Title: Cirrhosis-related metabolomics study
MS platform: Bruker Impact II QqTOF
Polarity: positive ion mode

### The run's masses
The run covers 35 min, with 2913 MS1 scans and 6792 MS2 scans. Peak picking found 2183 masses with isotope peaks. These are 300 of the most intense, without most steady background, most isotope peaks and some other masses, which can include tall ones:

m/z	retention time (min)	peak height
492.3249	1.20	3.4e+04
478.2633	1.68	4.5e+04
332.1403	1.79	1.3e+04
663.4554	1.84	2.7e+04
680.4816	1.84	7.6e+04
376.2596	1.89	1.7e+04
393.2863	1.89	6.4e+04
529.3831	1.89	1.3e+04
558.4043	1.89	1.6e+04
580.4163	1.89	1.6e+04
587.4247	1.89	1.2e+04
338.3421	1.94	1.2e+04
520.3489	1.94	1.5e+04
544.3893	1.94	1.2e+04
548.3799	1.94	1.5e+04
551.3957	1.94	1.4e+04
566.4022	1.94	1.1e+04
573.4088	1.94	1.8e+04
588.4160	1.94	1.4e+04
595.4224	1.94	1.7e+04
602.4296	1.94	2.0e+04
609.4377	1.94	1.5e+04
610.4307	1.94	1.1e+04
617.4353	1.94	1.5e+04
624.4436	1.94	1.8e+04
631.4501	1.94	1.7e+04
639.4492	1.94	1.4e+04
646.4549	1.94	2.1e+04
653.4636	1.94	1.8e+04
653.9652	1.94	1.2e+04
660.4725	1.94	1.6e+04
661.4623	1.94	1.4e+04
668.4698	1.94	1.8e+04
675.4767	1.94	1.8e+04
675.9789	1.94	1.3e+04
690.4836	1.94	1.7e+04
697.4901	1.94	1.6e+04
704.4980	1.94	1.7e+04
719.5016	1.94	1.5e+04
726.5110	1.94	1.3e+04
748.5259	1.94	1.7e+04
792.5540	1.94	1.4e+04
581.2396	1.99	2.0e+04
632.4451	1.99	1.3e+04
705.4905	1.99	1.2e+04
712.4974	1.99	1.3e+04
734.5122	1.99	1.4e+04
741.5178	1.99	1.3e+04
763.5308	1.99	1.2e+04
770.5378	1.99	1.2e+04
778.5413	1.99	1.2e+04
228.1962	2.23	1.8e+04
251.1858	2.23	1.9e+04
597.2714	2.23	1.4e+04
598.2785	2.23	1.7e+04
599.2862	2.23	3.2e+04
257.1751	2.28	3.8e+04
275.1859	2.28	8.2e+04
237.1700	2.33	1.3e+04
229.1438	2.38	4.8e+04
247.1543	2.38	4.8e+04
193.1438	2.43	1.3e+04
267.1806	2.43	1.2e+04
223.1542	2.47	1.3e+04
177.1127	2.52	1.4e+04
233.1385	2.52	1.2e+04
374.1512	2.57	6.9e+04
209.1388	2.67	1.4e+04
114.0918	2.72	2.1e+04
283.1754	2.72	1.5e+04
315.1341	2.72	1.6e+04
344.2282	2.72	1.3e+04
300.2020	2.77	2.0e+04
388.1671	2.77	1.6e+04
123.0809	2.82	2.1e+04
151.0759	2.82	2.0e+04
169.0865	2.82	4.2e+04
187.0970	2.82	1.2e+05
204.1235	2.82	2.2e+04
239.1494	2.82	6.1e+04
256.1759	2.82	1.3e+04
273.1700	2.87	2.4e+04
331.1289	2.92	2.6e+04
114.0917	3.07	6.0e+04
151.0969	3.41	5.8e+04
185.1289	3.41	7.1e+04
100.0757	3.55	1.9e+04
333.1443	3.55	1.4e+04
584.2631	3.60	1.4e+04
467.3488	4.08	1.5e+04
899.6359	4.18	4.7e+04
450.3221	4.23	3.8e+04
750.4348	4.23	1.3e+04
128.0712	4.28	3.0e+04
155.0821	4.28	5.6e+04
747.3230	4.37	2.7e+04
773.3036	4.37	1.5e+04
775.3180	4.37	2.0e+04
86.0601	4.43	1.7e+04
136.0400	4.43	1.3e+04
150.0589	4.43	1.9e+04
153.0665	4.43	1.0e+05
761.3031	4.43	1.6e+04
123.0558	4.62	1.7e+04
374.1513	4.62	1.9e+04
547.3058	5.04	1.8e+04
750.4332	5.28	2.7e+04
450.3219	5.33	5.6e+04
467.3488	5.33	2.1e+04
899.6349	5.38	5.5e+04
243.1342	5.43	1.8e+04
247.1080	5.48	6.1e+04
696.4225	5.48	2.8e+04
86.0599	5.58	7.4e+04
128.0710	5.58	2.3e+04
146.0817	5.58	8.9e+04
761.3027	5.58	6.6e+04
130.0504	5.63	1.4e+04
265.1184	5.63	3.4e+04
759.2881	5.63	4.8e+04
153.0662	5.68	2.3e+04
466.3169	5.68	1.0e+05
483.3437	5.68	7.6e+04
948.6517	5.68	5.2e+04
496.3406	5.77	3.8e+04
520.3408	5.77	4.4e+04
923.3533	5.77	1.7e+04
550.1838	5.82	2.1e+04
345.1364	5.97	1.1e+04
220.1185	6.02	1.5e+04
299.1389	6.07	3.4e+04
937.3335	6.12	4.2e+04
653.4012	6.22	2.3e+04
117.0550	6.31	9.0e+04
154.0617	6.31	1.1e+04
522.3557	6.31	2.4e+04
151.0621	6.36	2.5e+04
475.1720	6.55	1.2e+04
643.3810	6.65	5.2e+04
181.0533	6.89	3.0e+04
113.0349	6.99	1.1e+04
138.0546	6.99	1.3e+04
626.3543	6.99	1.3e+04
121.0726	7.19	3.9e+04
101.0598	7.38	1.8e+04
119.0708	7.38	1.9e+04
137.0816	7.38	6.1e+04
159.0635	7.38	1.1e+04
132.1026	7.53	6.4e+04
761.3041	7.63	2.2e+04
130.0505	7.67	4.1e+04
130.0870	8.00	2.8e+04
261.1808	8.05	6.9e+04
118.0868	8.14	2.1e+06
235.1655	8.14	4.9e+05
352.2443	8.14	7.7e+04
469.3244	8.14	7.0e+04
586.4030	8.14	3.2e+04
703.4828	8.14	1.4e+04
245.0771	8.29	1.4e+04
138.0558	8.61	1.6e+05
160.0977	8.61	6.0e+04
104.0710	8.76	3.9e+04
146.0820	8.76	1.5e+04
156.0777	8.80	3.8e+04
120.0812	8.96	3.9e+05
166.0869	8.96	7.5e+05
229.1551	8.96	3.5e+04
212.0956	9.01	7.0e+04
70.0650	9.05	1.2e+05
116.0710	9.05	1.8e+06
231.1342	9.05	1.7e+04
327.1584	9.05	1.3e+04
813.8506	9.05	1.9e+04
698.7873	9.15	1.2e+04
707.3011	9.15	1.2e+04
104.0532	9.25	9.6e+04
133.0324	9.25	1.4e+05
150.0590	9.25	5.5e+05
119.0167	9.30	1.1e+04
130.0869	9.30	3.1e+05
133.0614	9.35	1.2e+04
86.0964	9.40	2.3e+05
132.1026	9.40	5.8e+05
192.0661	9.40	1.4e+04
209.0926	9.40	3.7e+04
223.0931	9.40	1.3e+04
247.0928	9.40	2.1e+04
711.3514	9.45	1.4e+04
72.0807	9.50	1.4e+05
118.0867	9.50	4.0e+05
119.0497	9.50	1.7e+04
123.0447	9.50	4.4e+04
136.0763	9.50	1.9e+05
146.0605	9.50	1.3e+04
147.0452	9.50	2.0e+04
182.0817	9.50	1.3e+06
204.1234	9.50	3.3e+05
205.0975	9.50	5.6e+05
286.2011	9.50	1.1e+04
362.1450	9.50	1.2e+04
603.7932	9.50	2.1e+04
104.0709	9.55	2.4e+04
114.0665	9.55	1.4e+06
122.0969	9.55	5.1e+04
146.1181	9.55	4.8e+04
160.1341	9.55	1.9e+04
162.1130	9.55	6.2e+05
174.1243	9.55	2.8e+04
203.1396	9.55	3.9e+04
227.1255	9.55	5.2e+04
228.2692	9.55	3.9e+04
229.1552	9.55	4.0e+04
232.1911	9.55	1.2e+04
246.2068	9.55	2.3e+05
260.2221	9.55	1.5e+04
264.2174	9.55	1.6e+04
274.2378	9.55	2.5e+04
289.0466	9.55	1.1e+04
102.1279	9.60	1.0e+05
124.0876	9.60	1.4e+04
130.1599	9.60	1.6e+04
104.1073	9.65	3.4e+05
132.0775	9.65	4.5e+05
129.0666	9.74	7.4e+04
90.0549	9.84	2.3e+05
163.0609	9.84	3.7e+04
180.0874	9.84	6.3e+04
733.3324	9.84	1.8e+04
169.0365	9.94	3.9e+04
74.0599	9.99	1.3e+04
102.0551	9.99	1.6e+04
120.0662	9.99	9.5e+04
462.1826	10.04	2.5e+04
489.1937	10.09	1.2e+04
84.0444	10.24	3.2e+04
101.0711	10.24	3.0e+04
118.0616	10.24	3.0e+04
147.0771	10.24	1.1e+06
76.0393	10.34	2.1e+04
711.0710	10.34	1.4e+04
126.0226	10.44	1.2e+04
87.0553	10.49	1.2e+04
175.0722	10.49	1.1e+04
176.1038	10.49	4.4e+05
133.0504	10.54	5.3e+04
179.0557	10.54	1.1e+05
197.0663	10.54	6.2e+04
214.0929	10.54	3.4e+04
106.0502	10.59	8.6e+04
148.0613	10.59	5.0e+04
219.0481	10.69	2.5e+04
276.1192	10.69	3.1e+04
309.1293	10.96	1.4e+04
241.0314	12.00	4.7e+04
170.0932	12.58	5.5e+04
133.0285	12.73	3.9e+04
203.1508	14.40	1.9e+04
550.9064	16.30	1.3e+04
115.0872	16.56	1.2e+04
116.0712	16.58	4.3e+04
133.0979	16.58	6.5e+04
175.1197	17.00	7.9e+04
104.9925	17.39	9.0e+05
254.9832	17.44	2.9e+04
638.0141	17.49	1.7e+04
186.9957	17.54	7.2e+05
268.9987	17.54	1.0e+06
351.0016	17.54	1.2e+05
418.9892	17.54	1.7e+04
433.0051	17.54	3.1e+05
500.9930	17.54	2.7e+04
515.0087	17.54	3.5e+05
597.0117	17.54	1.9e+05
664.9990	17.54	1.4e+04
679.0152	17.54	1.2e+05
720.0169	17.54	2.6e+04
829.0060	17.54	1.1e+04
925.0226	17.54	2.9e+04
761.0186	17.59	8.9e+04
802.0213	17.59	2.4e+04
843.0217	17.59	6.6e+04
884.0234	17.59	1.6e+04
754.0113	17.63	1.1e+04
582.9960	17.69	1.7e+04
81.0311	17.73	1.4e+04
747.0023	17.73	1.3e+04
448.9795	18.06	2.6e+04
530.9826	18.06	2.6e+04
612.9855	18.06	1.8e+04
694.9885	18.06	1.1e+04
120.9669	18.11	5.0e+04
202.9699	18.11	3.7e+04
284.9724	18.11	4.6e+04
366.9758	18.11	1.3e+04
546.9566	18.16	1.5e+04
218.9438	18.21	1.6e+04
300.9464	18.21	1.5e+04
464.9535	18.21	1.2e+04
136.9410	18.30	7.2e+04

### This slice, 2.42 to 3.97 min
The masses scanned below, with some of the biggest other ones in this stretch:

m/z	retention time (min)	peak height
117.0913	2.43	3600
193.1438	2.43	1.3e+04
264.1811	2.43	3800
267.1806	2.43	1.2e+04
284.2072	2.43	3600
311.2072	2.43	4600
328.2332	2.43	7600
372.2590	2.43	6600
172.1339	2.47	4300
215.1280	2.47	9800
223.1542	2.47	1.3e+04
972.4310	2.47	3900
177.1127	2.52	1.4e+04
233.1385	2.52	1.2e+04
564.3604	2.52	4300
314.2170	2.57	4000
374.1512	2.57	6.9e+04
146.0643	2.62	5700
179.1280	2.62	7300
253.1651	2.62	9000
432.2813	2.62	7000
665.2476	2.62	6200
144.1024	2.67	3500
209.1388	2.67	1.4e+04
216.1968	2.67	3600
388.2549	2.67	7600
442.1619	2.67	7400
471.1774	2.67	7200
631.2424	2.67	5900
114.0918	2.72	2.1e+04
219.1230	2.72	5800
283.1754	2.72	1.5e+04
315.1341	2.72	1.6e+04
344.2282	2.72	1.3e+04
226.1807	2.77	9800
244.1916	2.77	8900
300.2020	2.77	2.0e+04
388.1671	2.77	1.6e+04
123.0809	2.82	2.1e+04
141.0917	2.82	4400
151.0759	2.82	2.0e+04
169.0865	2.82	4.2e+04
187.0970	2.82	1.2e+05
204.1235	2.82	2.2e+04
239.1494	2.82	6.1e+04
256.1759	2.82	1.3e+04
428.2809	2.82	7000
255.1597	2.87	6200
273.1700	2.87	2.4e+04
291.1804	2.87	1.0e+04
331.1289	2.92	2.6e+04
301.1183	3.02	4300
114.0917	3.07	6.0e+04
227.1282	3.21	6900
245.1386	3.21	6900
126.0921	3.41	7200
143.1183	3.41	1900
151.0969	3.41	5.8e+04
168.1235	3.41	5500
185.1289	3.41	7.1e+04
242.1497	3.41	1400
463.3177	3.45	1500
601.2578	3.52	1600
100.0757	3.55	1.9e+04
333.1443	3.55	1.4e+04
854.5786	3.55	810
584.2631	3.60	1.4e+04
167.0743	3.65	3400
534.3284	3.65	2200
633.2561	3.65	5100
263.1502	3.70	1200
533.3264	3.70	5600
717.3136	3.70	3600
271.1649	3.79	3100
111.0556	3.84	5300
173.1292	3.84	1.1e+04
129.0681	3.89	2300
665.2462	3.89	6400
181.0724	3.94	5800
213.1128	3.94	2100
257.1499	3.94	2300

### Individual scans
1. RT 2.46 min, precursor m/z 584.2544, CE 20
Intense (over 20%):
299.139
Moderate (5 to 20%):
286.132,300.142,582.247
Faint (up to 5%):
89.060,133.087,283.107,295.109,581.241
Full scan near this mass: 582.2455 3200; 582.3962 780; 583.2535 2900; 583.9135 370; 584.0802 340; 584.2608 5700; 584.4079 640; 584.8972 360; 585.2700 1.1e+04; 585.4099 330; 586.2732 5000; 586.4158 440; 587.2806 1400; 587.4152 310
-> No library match. Ranked ion formulas (unconfirmed): C24H42NO15+ 0.18.

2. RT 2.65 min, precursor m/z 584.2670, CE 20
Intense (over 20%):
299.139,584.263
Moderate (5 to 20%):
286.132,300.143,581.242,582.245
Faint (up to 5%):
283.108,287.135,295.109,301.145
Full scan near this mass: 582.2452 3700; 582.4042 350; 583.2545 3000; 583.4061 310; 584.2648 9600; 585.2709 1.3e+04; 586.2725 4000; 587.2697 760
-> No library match. No confident formula.

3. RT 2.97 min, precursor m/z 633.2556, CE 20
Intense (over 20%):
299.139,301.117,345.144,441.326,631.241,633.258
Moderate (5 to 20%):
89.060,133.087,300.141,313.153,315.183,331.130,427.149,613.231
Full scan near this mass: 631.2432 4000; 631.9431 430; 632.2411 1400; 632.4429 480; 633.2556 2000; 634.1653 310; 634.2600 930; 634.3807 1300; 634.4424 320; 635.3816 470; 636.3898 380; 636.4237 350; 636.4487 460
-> Best ion formula, uncertain: C33H37N4O9+. This spectrum alone may not be enough to confirm it.
Peaks: 299.139: C17H19N2O3+ | 331.130: C17H19N2O5+ | 633.258: precursor

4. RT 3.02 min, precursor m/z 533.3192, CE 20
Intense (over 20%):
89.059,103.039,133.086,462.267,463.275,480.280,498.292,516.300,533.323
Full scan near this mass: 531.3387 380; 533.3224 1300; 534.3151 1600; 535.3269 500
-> Best ion formula, uncertain: C27H46N2NaO7+. This ion alone may not settle the call.
Peaks: 103.039: C4H7O3+ | 516.300: C27H43NNaO7+ (loss of NH3) | 533.323: precursor

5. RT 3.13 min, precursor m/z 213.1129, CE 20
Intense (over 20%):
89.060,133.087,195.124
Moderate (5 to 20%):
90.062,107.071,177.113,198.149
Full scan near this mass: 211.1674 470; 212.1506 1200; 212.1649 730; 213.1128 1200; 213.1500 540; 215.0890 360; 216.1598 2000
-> Composition C11H17O4+; not identified further. Possibly formed in the source.
Peaks: 89.060: C4H9O2+ | 107.071: C4H11O3+ | 133.087: C6H13O3+ (loss of C5H4O)

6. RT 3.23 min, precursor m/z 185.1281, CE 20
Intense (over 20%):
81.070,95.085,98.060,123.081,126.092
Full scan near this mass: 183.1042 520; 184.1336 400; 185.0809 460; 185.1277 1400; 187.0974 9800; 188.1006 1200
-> C9H17N2O2+; most likely C9H16N2O2 as [M+H]+. No structure assigned.
Peaks: 81.070: C6H9+ | 95.085: C7H11+ (loss of C2H6N2O2) | 98.060: C5H8NO+ (loss of C4H9NO) | 123.081: C8H11O+ (loss of CH6N2O) | 126.092: C7H12NO+ (loss of C2H5NO)
Ranked candidates for C9H16N2O2 [M+H]+: N-[3-(2-oxopyrrolidin-1-yl)propyl]acetamide, CC(=O)NCCCN1CCCC1=O, p=33% | other, p=67%

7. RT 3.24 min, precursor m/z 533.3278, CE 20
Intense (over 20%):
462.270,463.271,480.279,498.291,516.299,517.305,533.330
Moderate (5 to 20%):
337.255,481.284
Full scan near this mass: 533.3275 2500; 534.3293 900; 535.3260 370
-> [M+NH4]+ of Taurocholic acid (C26H45NO7S); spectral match. CC(CCC(O)=NCCS(=O)(=O)O)C1CCC2C3C(O)CC4CC(O)CCC4(C)C3CC(O)C12C No standard was run, so an isomer is possible.
Peaks: 462.270: C26H40NO4S+ | 480.279: C26H42NO5S+ (loss of 2 H2O + NH3) | 498.291: C26H44NO6S+ (loss of H2O + NH3) | 516.299: C26H46NO7S+ (loss of NH3) | 533.330: precursor

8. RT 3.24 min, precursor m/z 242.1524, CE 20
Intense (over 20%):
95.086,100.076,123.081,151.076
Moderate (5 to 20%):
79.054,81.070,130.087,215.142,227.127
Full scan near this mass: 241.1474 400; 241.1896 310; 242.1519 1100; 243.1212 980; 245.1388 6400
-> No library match. Ranked ion formulas (unconfirmed): C16H20NO+ 0.21; C11H20N3O3+ 0.10. Losses from the precursor: HCN to 215.142.

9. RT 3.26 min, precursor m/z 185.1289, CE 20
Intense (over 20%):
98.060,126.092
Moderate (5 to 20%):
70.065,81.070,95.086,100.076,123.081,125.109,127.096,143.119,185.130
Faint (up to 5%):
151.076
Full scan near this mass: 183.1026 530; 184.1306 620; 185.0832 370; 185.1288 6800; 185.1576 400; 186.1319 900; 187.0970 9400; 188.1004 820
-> Likely N-[3-(2-oxopyrrolidin-1-yl)propyl]acetamide, CC(=O)NCCCN1CCCC1=O (C9H16N2O2, [M+H]+).
Peaks: 70.065: C4H8N+ pyrrolinium (proline/pyrrolidine immonium) | 81.070: C6H9+ | 95.086: C7H11+ (loss of C2H6N2O2) | 98.060: C5H8NO+ (loss of C4H9NO) | 100.076: C5H10NO+ (loss of C4H7NO) | 123.081: C8H11O+ (loss of CH6N2O) | 125.109: C7H13N2+ (loss of C2H4O2) | 126.092: C7H12NO+ (*CCCN1CCCC1=O) | 143.119: C7H15N2O+ (loss of C2H2O) | 185.130: precursor
Ranked candidates for C9H16N2O2 [M+H]+: N-[3-(2-oxopyrrolidin-1-yl)propyl]acetamide, CC(=O)NCCCN1CCCC1=O, p=76% | other, p=24%

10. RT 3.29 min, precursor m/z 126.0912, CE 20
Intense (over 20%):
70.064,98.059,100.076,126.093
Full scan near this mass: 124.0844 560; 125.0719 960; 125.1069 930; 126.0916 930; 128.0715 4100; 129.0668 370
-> Appears at about the same time as scan 9, which has this ion among its fragments, so it may be a piece formed before the scan. Going by this scan only: Composition C7H12NO+; not identified further. Possibly formed in the source.
Peaks: 70.064: C4H8N+ (loss of C3H4O) | 98.059: C5H8NO+ (loss of C2H4) | 100.076: C5H10NO+ (loss of C2H2) | 126.093: precursor

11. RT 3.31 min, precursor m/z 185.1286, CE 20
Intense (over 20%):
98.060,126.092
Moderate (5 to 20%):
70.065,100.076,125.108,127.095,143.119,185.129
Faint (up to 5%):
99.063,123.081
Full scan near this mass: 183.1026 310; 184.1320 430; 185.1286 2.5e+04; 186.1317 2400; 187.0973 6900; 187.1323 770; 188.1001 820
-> Likely N-[3-(2-oxopyrrolidin-1-yl)propyl]acetamide, CC(=O)NCCCN1CCCC1=O (C9H16N2O2, [M+H]+).
Peaks: 70.065: C4H8N+ pyrrolinium (proline/pyrrolidine immonium) | 98.060: C5H8NO+ (loss of C4H9NO) | 100.076: C5H10NO+ (loss of C4H7NO) | 125.108: C7H13N2+ (loss of C2H4O2) | 126.092: C7H12NO+ (*CCCN1CCCC1=O) | 143.119: C7H15N2O+ (loss of C2H2O) | 185.129: precursor
Ranked candidates for C9H16N2O2 [M+H]+: N-[3-(2-oxopyrrolidin-1-yl)propyl]acetamide, CC(=O)NCCCN1CCCC1=O, p=77% | other, p=23%

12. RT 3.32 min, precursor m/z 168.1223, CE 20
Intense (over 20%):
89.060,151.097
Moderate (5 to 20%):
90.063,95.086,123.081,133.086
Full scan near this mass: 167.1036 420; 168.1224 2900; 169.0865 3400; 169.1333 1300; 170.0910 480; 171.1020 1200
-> Likely Triethylene glycol, OCCOCCOCCO (C6H14O4, [M+NH4]+).
Peaks: 89.060: C4H9O2+ (*CCOCCO) | 133.086: C6H13O3+ (loss of H2O + NH3) | 151.097: C6H15O4+ (loss of NH3)
Ranked candidates for C6H14O4 [M+NH4]+: Triethylene glycol, OCCOCCOCCO, p=80% | other, p=20%

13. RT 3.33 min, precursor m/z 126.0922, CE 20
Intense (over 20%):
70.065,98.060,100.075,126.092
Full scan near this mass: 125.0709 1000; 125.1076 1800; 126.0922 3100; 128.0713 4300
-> Comes out with scan 9, which has this ion among its fragments, so it may be a piece broken off in the ion source. From this scan alone: Composition C7H12NO+; not identified further. Possibly formed in the source.
Peaks: 70.065: C4H8N+ (loss of C3H4O) | 98.060: C5H8NO+ (loss of C2H4) | 100.075: C5H10NO+ (loss of C2H2) | 126.092: precursor

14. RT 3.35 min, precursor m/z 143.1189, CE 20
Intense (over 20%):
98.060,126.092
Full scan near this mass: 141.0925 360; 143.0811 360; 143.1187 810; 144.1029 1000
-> Appears at about the same time as scan 9, which has this ion among its fragments, so it may be a piece formed before the scan. Going by this scan only: Likely 1-(3-aminopropyl)pyrrolidin-2-one, NCCCN1CCCC1=O (C7H14N2O, [M+H]+).
Peaks: 98.060: C5H8NO+ (loss of C2H7N) | 126.092: C7H12NO+ (loss of NH3)
Ranked candidates for C7H14N2O [M+H]+: 1-(3-aminopropyl)pyrrolidin-2-one, NCCCN1CCCC1=O, p=76% | other, p=24%

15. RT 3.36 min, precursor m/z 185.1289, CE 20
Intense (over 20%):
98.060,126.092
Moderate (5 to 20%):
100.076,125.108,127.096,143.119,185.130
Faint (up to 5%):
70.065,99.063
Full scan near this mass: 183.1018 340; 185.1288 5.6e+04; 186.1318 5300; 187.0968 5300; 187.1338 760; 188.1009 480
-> Likely N-[3-(2-oxopyrrolidin-1-yl)propyl]acetamide, CC(=O)NCCCN1CCCC1=O (C9H16N2O2, [M+H]+).
Peaks: 98.060: C5H8NO+ (loss of C4H9NO) | 100.076: C5H10NO+ (loss of C4H7NO) | 125.108: C7H13N2+ (loss of C2H4O2) | 126.092: C7H12NO+ (*CCCN1CCCC1=O) | 143.119: C7H15N2O+ (loss of C2H2O) | 185.130: precursor
Ranked candidates for C9H16N2O2 [M+H]+: N-[3-(2-oxopyrrolidin-1-yl)propyl]acetamide, CC(=O)NCCCN1CCCC1=O, p=78% | other, p=22%

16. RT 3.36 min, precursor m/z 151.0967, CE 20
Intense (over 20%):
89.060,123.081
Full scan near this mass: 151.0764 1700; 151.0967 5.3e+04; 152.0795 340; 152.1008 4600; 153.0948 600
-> Comes out with scan 12, and the two masses fit one molecule, C6H14O4, as [M+NH4]+ there and [M+H]+ here. Likely Triethylene glycol, OCCOCCOCCO (C6H14O4, [M+H]+). Likely class: Organooxygen compounds.
Peaks: 89.060: C4H9O2+ (*CCOCCO)
Ranked candidates for C6H14O4 [M+H]+: Triethylene glycol, OCCOCCOCCO, p=80% | other, p=20%

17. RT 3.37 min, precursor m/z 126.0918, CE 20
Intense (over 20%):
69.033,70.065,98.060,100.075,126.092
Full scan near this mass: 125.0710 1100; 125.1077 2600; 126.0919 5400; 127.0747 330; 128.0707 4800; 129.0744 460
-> Comes out with scan 9, whose fragments include this mass, so it may be a piece broken off in the ion source. From this scan alone: Composition C7H12NO+; not identified further. Possibly formed in the source.
Peaks: 69.033: C4H5O+ (loss of C3H7N) | 70.065: C4H8N+ (loss of C3H4O) | 98.060: C5H8NO+ (loss of C2H4) | 100.075: C5H10NO+ (loss of C2H2) | 126.092: precursor

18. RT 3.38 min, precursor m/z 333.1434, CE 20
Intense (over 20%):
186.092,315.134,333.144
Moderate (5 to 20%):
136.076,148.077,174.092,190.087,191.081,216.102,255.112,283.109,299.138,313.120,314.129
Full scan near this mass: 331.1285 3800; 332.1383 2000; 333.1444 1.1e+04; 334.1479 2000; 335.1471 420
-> Best ion formula, uncertain: C17H21N2O5+. A better scan would help confirm this.
Peaks: 136.076: C8H10NO+ | 148.077: C9H10NO+ | 174.092: C11H12NO+ | 186.092: C12H12NO+ | 190.087: C11H12NO2+ | 191.081: C10H11N2O2+ | 216.102: C13H14NO2+ | 255.112: C15H15N2O2+ (loss of C2H6O3) | 283.109: C16H15N2O3+ | 315.134: C17H19N2O4+ (loss of H2O) | 333.144: precursor

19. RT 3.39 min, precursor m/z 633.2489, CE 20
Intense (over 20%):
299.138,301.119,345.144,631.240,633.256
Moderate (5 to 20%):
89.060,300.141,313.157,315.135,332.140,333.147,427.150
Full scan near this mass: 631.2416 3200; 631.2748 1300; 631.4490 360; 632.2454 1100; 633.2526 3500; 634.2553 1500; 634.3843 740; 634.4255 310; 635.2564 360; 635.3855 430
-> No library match. No confident formula. Low-mass fragments fit 89.060 C4H9O2+.

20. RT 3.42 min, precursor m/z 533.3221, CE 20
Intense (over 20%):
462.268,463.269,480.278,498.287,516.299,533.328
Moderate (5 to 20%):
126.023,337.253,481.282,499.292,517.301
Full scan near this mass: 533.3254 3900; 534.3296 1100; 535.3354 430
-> Putatively Taurocholic acid (C26H45NO7S, [M+NH4]+): CC(CCC(O)=NCCS(=O)(=O)O)C1CCC2C3C(O)CC4CC(O)CCC4(C)C3CC(O)C12C No standard was run, so an isomer is possible.
Peaks: 462.268: C26H40NO4S+ | 480.278: C26H42NO5S+ (loss of 2 H2O + NH3) | 516.299: C26H46NO7S+ (loss of NH3) | 533.328: precursor

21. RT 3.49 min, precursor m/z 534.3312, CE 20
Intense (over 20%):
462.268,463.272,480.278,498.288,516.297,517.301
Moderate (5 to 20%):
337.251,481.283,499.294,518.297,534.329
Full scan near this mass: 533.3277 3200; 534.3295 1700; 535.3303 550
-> [M+NH4]+ of C26H45NO7S; a weak lead is Taurocholic acid, CC(CCC(=O)NCCS(=O)(=O)O)C1CCC2C3C(O)CC4CC(O)CCC4(C)C3CC(O)C12C or something close to it. What was isolated is the M+1 isotope of that ion.

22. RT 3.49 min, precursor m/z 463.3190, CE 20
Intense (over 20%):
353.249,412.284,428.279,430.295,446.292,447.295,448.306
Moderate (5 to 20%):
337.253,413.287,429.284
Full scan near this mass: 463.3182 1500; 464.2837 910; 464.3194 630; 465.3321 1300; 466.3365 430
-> Level 4: C24H44N2O5 | [M+Na]+.
Peaks: 446.292: C24H41NNaO5+ (loss of NH3)

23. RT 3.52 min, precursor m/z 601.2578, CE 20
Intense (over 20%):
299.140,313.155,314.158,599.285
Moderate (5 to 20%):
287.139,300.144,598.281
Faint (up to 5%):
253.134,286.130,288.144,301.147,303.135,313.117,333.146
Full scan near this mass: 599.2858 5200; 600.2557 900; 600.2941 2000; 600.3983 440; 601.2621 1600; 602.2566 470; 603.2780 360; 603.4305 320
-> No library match. Ranked ion formulas (unconfirmed): C22H41N4O15+ 0.14.

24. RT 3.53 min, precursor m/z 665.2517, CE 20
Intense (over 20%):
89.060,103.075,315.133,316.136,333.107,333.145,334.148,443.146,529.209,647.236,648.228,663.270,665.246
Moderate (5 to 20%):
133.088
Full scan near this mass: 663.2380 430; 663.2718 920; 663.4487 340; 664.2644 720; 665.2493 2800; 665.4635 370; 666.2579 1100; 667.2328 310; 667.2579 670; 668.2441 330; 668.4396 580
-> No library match. Ranked ion formulas (unconfirmed): C38H37N2O9+ 0.14. Losses from the precursor: NH3 to 648.228. Low-mass fragments fit 89.060 C4H9O2+.

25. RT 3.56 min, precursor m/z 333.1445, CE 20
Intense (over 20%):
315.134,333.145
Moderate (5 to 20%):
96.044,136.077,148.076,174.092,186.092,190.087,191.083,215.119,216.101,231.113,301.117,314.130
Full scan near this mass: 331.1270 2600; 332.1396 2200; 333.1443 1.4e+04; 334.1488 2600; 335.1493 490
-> Best ion formula, uncertain: C17H21N2O5+.
Peaks: 96.044: C5H6NO+ | 136.077: C8H10NO+ | 148.076: C9H10NO+ | 174.092: C11H12NO+ | 186.092: C12H12NO+ | 190.087: C11H12NO2+ | 191.083: C10H11N2O2+ | 215.119: C13H15N2O+ | 216.101: C13H14NO2+ | 231.113: C13H15N2O2+ | 301.117: C16H17N2O4+ (loss of CH4O) | 315.134: C17H19N2O4+ (loss of H2O) | 333.145: precursor

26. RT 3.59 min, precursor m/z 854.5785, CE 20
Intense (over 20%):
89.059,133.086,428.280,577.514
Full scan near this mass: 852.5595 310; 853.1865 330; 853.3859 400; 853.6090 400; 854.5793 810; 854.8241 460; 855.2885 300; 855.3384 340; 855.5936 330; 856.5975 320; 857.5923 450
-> Best ion formula, uncertain: C43H85NO13P+.
Peaks: 89.059: C4H9O2+ | 133.086: C6H13O3+

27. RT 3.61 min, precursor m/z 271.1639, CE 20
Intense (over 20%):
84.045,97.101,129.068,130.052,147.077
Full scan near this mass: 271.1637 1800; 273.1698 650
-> C13H23N2O4+; most likely C13H22N2O4 as [M+H]+. No structure assigned. Likely class: Carboxylic acids and derivatives.
Peaks: 84.045: C4H6NO+ | 97.101: C7H13+ | 129.068: C5H9N2O2+ | 130.052: C5H8NO3+ | 147.077: C5H11N2O3+

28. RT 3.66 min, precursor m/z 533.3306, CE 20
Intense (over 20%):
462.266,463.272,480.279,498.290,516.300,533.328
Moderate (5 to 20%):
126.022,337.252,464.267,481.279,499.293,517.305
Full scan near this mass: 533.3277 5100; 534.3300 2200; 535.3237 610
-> [M+NH4]+, C26H45NO7S, CC(CCC(O)=NCCS(=O)(=O)O)C1CCC2C3C(O)CC4CC(O)CCC4(C)C3CC(O)C12C, Taurocholic acid [level 2] Isomers are not excluded.
Peaks: 462.266: C26H40NO4S+ | 480.279: C26H42NO5S+ (loss of 2 H2O + NH3) | 498.290: C26H44NO6S+ (loss of H2O + NH3) | 516.300: C26H46NO7S+ (loss of NH3) | 533.328: precursor

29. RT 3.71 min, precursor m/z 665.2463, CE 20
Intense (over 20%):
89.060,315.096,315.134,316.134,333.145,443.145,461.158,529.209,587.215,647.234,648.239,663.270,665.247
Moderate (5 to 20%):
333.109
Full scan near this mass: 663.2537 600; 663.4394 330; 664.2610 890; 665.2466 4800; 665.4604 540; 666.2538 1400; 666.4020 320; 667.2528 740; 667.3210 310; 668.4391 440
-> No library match. Ranked ion formulas (unconfirmed): C36H43O8P2+ 0.52; C33H37N4O11+ 0.20. If right, neutral C36H42O8P2, [M+H]+. If C36H43O8P2+: peaks explained: 647.234 C36H41O7P2+, 587.215 C34H37O5P2+, 443.145 C27H24O4P+. Losses from the precursor: H2O to 647.234.

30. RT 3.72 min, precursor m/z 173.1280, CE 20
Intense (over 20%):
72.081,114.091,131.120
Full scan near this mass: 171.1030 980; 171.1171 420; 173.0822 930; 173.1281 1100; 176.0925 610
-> Likely N-(4-acetamidobutyl)acetamide, CC(=O)NCCCCNC(C)=O (C8H16N2O2, [M+H]+).
Peaks: 72.081: C4H10N+ | 114.091: C6H12NO+ (*CCCCNC(C)=O) | 131.120: C6H15N2O+ (loss of C2H2O)
Ranked candidates for C8H16N2O2 [M+H]+: N-(4-acetamidobutyl)acetamide, CC(=O)NCCCCNC(C)=O, p=78% | other, p=22%

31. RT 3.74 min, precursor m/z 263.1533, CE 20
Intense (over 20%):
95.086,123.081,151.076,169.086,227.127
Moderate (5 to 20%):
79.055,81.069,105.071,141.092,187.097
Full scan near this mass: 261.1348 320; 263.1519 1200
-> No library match. No confident formula. Low-mass fragments fit 105.071 C8H9+, 79.055 C6H7+.

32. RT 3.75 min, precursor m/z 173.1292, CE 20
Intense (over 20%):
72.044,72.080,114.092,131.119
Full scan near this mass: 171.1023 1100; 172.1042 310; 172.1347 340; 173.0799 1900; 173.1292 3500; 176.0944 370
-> C8H17N2O2+; most likely C8H16N2O2 as [M+H]+. No structure assigned.
Peaks: 72.044: C3H6NO+ | 72.080: C4H10N+ | 114.092: C6H12NO+ (loss of C2H5NO) | 131.119: C6H15N2O+ (loss of C2H2O)

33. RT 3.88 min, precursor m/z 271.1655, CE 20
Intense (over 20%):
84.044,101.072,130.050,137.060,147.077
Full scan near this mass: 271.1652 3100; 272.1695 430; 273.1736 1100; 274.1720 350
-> C13H23N2O4+; most likely C13H22N2O4 as [M+H]+. No structure assigned. Likely class: Carboxylic acids and derivatives.
Peaks: 84.044: C4H6NO+ | 101.072: C4H9N2O+ | 130.050: C5H8NO3+ | 137.060: C8H9O2+ | 147.077: C5H11N2O3+

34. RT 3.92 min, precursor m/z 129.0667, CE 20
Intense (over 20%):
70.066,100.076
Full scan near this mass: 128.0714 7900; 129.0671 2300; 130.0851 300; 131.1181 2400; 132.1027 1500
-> This mass peaks at the same time as that of scan 27, whose fragments include this mass, so it may be a piece formed before the scan. Without that clue: [M+H]+ of C5H8N2O2; best candidate, uncertain: 5,6-dihydro thymine, CC1CNC(=O)NC1=O. A better scan would help confirm this.
Peaks: 70.066: C4H8N+ (loss of CHNO2)
Ranked candidates for C5H8N2O2 [M+H]+: 5,6-dihydro thymine, CC1CNC(=O)NC1=O, p=54% | 1,3-Diazepane-2,4-dione, O=C1CCCNC(=O)N1, p=5% | other, p=41%

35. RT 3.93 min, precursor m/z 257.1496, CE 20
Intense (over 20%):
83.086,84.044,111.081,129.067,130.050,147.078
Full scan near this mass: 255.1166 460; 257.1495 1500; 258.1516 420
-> C12H21N2O4+; most likely C12H20N2O4 as [M+H]+. No structure assigned.
Peaks: 83.086: C6H11+ | 84.044: C4H6NO+ | 111.081: C7H11O+ | 129.067: C5H9N2O2+ | 130.050: C5H8NO3+ | 147.078: C5H11N2O3+
Ranked candidates for C12H20N2O4 [M+H]+: N(2)-[(2E)-3-methylhex-2-enoyl]-glutamine, CCCC(C)=CC(=O)NC(CCC(N)=O)C(=O)O, p=17% | 5-amino-2-(hept-2-enoylamino)-5-oxopentanoic acid, CCCCC=CC(=O)NC(CCC(N)=O)C(=O)O (in silico), p=6% | other, p=77%

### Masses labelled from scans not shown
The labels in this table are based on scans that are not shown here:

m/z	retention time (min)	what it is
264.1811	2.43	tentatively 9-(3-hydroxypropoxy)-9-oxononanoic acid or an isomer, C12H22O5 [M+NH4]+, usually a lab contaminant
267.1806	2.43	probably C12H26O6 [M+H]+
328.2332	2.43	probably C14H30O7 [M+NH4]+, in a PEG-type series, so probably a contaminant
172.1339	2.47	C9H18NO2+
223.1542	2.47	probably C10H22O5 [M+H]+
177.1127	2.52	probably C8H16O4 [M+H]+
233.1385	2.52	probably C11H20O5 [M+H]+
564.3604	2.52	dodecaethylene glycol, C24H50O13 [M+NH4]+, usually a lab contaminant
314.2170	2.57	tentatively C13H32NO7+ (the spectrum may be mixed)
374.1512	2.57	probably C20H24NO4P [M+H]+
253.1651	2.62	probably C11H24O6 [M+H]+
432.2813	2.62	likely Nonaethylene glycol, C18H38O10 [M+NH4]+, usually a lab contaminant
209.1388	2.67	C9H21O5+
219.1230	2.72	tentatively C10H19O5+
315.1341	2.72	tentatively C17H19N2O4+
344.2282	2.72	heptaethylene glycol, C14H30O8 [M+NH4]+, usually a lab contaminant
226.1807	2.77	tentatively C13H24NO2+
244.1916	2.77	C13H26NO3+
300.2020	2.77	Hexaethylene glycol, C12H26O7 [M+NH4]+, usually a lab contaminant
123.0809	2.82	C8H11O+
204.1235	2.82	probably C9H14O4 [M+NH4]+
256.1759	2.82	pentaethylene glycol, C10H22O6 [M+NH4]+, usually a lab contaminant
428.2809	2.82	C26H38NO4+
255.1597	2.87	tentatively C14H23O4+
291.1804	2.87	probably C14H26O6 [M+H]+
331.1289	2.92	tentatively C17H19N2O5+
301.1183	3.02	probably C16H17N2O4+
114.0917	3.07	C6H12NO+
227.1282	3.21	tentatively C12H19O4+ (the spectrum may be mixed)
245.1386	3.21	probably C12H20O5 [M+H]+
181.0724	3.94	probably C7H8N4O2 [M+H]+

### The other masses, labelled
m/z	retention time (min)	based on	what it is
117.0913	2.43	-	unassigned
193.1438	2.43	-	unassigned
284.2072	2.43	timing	probably [M+NH4]+ of the molecule that gives 267.1806 (C12H26O6)
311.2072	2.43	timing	probably [M+H]+ of the molecule that gives 328.2332 (C14H30O7), in a PEG-type series, so probably a contaminant
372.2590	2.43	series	probably a PEG-type polymer or detergent, one of a series with steps of C2H4O
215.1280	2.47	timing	probably [M+H-H2O]+ of the molecule that gives 233.1385 (C11H20O5)
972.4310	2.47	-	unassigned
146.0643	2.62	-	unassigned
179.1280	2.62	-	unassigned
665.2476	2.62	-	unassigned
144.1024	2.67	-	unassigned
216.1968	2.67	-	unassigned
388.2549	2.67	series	probably a PEG-type polymer or detergent, one of a series with steps of C2H4O
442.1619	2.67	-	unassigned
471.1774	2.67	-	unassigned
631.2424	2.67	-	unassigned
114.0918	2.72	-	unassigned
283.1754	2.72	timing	probably [M+H]+ of the molecule that gives 300.2020 (Hexaethylene glycol), usually a lab contaminant
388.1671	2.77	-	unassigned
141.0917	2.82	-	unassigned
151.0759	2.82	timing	probably [M+H-2H2O]+ of the molecule that gives 204.1235 (C9H14O4)
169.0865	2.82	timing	probably [M+H-H2O]+ of the molecule that gives 204.1235 (C9H14O4)
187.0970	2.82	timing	probably [M+H]+ of the molecule that gives 204.1235 (C9H14O4)
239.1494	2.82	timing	probably [M+H]+ of the molecule that gives 256.1759 (pentaethylene glycol), usually a lab contaminant
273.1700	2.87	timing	probably [M+H-H2O]+ of the molecule that gives 291.1804 (C14H26O6)
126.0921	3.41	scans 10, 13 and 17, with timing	C7H12NO+, probably an in-source fragment of the molecule that gives 185.1289 (likely N-[3-(2-oxopyrrolidin-1-yl)propyl]acetamide)
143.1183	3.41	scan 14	likely 1-(3-aminopropyl)pyrrolidin-2-one, C7H14N2O [M+H]+
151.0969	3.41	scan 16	likely Triethylene glycol, C6H14O4 [M+H]+, usually a lab contaminant
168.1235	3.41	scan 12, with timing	probably [M+NH4]+ of the molecule that gives 151.0969 (likely Triethylene glycol), usually a lab contaminant
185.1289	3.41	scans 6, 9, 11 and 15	likely N-[3-(2-oxopyrrolidin-1-yl)propyl]acetamide, C9H16N2O2 [M+H]+
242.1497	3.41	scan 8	unassigned
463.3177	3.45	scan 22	probably C24H44N2O5 [M+Na]+
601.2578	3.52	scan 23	unassigned
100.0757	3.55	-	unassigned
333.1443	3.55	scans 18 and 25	tentatively C17H21N2O5+
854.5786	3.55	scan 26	tentatively C43H85NO13P+
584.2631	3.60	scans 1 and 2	unassigned
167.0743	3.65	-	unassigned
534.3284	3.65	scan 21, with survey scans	probably an isotope peak of 533.3264
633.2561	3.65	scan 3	tentatively C33H37N4O9+
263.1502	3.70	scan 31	unassigned
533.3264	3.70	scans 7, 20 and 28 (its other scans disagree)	putatively Taurocholic acid, C26H45NO7S [M+NH4]+
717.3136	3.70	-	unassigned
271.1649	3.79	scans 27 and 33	probably C13H22N2O4 [M+H]+
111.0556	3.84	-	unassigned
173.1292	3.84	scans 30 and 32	likely N-(4-acetamidobutyl)acetamide, C8H16N2O2 [M+H]+
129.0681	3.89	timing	probably an in-source fragment of the molecule that gives 271.1649 (C13H22N2O4)
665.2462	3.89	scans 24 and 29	unassigned
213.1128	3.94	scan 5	probably C11H17O4+
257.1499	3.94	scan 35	probably C12H20N2O4 [M+H]+

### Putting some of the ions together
- At 2.43 min, 2 masses probably come from one molecule, C12H26O6: 267.1806 [M+H]+ and 284.2072 [M+NH4]+.
- At 2.43 min, 2 masses probably come from one molecule, C14H30O7, in a PEG-type series, so probably a contaminant: 328.2332 [M+NH4]+ and 311.2072 [M+H]+.
- At 2.52 min, 2 masses probably come from one molecule, C11H20O5: 233.1385 [M+H]+ and 215.1280 [M+H-H2O]+.
- At 2.77 min, 2 masses probably come from one molecule, Hexaethylene glycol (C12H26O7), usually a lab contaminant: 300.2020 [M+NH4]+ and 283.1754 [M+H]+.
- At 2.82 min, 2 masses probably come from one molecule, pentaethylene glycol (C10H22O6), usually a lab contaminant: 256.1759 [M+NH4]+ and 239.1494 [M+H]+.
- At 2.82 min, 4 masses probably come from one molecule, C9H14O4: 204.1235 [M+NH4]+, 187.0970 [M+H]+, 169.0865 [M+H-H2O]+ and 151.0759 [M+H-2H2O]+.
- At 2.87 min, 2 masses probably come from one molecule, C14H26O6: 291.1804 [M+H]+ and 273.1700 [M+H-H2O]+.
- At 3.41 min, 2 masses probably come from one molecule, likely N-[3-(2-oxopyrrolidin-1-yl)propyl]acetamide (C9H16N2O2): 185.1289 [M+H]+ and 126.0921 fragment.
- At 3.41 min, 2 masses probably come from one molecule, likely Triethylene glycol (C6H14O4), usually a lab contaminant: 151.0969 [M+H]+ and 168.1235 [M+NH4]+.
- At 3.79 min, 2 masses probably come from one molecule, C13H22N2O4: 271.1649 [M+H]+ and 129.0681 fragment.